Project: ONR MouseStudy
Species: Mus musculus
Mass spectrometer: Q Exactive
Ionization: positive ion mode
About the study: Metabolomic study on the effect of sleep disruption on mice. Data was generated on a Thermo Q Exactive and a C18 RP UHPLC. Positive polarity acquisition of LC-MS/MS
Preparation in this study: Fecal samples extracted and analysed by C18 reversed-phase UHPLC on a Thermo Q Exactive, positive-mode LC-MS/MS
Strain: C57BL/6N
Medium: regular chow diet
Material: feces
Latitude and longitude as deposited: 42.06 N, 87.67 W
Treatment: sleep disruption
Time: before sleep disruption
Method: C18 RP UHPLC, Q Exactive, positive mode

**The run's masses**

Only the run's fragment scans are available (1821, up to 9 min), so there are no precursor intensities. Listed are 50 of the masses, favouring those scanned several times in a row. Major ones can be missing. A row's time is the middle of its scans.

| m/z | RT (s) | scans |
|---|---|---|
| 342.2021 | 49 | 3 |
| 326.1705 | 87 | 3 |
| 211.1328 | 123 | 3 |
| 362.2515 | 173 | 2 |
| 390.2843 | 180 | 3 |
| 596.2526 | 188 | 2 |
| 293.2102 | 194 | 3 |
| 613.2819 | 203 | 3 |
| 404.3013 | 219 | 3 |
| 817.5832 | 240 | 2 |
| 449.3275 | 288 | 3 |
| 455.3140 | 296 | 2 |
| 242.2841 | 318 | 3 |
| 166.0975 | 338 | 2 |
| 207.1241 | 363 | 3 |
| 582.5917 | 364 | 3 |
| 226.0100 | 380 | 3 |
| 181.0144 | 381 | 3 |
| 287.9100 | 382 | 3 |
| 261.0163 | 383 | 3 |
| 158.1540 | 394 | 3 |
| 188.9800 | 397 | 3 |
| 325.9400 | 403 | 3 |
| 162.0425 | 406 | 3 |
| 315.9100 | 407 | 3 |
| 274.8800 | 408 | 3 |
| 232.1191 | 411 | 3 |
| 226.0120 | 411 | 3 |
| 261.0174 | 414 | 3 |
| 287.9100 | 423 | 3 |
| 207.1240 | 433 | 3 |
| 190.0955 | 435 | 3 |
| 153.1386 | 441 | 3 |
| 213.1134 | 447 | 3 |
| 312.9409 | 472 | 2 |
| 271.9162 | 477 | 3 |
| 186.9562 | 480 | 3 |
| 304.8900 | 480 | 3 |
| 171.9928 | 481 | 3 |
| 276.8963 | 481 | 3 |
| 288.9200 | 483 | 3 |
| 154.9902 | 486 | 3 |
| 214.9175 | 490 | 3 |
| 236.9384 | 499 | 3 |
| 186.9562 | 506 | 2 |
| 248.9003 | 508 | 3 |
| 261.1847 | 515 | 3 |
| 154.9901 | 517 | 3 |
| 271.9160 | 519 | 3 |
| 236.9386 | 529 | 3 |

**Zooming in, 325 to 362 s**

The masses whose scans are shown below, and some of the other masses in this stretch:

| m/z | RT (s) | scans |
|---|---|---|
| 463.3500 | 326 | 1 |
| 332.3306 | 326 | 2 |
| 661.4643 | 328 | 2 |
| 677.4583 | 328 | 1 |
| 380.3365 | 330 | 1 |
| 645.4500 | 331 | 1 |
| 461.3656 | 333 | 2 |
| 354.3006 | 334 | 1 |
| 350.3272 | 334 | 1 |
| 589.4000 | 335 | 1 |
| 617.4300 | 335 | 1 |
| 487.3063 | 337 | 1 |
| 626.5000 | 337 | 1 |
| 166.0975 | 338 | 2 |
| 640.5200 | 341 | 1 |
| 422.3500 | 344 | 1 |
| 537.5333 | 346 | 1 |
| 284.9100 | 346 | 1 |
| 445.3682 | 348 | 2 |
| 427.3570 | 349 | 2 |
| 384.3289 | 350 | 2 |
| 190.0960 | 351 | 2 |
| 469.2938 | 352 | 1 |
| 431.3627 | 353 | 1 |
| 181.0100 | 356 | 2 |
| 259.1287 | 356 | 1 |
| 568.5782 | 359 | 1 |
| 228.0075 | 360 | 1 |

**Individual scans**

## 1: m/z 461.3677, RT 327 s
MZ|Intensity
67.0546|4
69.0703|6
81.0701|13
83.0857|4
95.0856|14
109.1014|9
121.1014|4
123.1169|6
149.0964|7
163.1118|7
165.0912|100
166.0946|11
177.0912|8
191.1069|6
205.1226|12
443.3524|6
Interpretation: Small ions: 123.1169 C9H15+, 109.1014 C8H13+, 95.0856 C7H11+, 81.0701 C6H9+, 69.0703 C5H9+. Formula: undetermined. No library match.

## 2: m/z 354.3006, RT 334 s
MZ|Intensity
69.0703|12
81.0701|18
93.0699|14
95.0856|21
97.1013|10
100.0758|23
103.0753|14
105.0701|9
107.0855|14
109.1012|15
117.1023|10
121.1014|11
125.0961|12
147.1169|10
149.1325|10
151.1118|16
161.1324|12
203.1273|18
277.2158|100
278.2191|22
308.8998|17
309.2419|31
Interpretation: The ion is C21H40NO3+. Estimated probability 0.97.
Peaks:
69.0703 C5H9+
81.0701 C6H9+
93.0699 C7H9+
95.0856 C7H11+
97.1013 C7H13+
103.0753 C5H11O2+
105.0701 C8H9+
107.0855 C8H11+
109.1012 C8H13+
125.0961 C8H13O+
147.1169 C11H15+
149.1325 C11H17+
151.1118 C10H15O+
161.1324 C12H17+
277.2158 C18H29O2+
309.2419 C19H33O3+ (C2H7N lost)

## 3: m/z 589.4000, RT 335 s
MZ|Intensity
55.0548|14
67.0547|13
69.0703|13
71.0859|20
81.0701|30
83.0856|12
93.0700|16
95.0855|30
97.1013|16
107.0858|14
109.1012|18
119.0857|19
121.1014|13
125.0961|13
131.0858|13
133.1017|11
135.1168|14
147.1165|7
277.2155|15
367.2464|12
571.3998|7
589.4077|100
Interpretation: Small ions: 147.1165 C11H15+, 135.1168 C10H15+, 133.1017 C10H13+, 131.0858 C10H11+, 119.0857 C9H11+, 109.1012 C8H13+, 107.0858 C8H11+, 97.1013 C7H13+, 95.0855 C7H11+, 93.0700 C7H9+, 83.0856 C6H11+, 81.0701 C6H9+, 71.0859 C5H11+, 69.0703 C5H9+, 67.0547 C5H7+, 55.0548 C4H7+. Formula: undetermined. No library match.

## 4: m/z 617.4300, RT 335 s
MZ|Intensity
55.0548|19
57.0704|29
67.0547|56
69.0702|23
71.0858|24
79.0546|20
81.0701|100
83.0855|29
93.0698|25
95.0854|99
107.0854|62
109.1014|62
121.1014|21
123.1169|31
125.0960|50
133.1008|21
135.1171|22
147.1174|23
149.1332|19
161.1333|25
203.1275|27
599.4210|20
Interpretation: Mass differences fit H2O to 599.4210. Small ions: 161.1333 C12H17+, 149.1332 C11H17+, 147.1174 C11H15+, 135.1171 C10H15+, 133.1008 C10H13+, 123.1169 C9H15+, 109.1014 C8H13+, 107.0854 C8H11+, 95.0854 C7H11+, 93.0698 C7H9+, 83.0855 C6H11+, 81.0701 C6H9+, 79.0546 C6H7+, 71.0858 C5H11+, 69.0702 C5H9+, 67.0547 C5H7+, 57.0704 C4H9+, 55.0548 C4H7+. Ranked ion formulas (unconfirmed): C33H61O10+, score 0.39; C39H57N2O4+, score 0.12; C37H62O5P+, score 0.11. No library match.

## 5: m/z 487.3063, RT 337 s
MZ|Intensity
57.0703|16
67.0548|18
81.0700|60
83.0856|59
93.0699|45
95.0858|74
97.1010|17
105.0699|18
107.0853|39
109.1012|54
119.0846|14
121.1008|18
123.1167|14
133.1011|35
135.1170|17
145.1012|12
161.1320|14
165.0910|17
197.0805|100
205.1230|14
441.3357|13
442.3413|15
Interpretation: Best ion formula, uncertain: C29H43O6+. Estimated probability 0.70.
Peaks:
57.0703 C4H9+
67.0548 C5H7+
81.0700 C6H9+
83.0856 C6H11+
93.0699 C7H9+
95.0858 C7H11+
97.1010 C7H13+
105.0699 C8H9+
107.0853 C8H11+
109.1012 C8H13+
119.0846 C9H11+
123.1167 C9H15+
133.1011 C10H13+
135.1170 C10H15+
145.1012 C11H13+
161.1320 C12H17+
165.0910 C10H13O2+
197.0805 C10H13O4+
205.1230 C13H17O2+

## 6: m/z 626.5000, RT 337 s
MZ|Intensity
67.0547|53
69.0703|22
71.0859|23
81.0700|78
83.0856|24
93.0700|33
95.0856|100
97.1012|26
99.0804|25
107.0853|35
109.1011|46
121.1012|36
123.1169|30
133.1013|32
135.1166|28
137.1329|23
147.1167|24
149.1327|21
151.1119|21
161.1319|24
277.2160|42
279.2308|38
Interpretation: Ion C36H68NO7+, likely [M+NH4]+ of C36H64O7; structure open. Estimated probability 0.93. Class: Fatty Acyls.
Peaks:
67.0547 C5H7+
69.0703 C5H9+
71.0859 C5H11+
81.0700 C6H9+
83.0856 C6H11+
93.0700 C7H9+
95.0856 C7H11+
97.1012 C7H13+
99.0804 C6H11O+
107.0853 C8H11+
109.1011 C8H13+
123.1169 C9H15+
133.1013 C10H13+
135.1166 C10H15+
137.1329 C10H17+
147.1167 C11H15+
149.1327 C11H17+
151.1119 C10H15O+
161.1319 C12H17+
277.2160 C18H29O2+
279.2308 C18H31O2+

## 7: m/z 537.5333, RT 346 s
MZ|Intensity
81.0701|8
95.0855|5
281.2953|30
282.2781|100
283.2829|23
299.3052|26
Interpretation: [M+H]+ of C34H68N2O2; a weak lead is N-[2-(hexadecanoylamino)ethyl]hexadecanamide, CCCCCCCCCCCCCCCC(=O)NCCNC(=O)CCCCCCCCCCCCCCC or something close to it. Estimated probability 0.67.
Peaks:
81.0701 C6H9+
95.0855 C7H11+
281.2953 C18H37N2+
282.2781 C18H36NO+
299.3052 C18H39N2O+

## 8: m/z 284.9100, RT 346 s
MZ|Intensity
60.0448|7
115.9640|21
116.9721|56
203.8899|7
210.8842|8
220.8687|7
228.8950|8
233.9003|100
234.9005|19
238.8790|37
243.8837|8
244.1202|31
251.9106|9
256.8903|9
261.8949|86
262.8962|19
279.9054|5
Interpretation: Likely inorganic or metal-containing ion. Estimated probability 0.80.

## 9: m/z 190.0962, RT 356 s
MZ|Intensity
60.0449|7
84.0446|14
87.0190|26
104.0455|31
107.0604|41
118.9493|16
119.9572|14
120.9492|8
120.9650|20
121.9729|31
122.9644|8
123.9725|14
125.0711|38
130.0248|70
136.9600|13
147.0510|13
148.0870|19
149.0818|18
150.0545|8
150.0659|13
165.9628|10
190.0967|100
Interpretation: Ion C10H12N3O+, likely [M+H]+ of C10H11N3O; structure open. Some main peaks are unassigned, so the spectrum may be mixed.

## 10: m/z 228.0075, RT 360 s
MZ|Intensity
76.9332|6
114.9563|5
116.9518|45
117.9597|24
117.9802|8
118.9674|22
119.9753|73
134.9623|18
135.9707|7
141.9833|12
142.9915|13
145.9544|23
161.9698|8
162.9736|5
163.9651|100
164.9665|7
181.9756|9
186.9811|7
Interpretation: Likely inorganic or metal-containing ion. Estimated probability 0.80.

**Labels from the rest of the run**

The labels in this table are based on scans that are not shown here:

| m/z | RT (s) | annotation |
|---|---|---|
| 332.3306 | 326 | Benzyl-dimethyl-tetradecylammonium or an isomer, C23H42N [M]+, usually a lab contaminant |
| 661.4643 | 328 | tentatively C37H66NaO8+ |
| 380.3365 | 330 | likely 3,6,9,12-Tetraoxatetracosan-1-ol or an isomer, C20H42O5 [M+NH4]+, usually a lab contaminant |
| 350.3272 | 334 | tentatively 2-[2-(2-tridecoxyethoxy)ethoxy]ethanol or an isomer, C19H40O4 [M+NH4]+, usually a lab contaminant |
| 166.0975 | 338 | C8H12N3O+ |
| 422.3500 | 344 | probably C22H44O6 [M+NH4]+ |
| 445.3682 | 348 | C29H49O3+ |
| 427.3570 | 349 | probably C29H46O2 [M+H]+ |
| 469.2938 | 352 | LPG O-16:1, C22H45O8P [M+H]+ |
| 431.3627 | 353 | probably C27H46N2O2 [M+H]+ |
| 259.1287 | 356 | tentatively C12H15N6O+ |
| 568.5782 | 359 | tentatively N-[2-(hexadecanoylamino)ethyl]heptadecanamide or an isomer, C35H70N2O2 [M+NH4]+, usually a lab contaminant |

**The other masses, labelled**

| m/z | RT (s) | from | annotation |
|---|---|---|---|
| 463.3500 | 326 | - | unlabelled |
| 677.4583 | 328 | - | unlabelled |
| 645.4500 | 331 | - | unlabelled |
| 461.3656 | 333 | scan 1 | unlabelled |
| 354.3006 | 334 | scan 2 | C21H40NO3+ |
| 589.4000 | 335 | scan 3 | unlabelled |
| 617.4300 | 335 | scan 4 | unlabelled |
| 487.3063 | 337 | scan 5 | tentatively C29H43O6+ |
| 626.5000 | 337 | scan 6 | probably C36H64O7 [M+NH4]+ |
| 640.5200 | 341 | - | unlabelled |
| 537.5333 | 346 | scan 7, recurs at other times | tentatively N-[2-(hexadecanoylamino)ethyl]hexadecanamide or an isomer, C34H68N2O2 [M+H]+, usually a lab contaminant (perhaps background, or a peak's tail) |
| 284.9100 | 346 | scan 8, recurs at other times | probably an inorganic or metal-containing ion (perhaps background, or a peak's tail) |
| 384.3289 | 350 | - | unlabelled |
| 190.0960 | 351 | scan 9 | probably C10H11N3O [M+H]+ (the spectrum may be mixed) |
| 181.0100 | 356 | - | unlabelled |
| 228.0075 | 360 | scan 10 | probably an inorganic or metal-containing ion |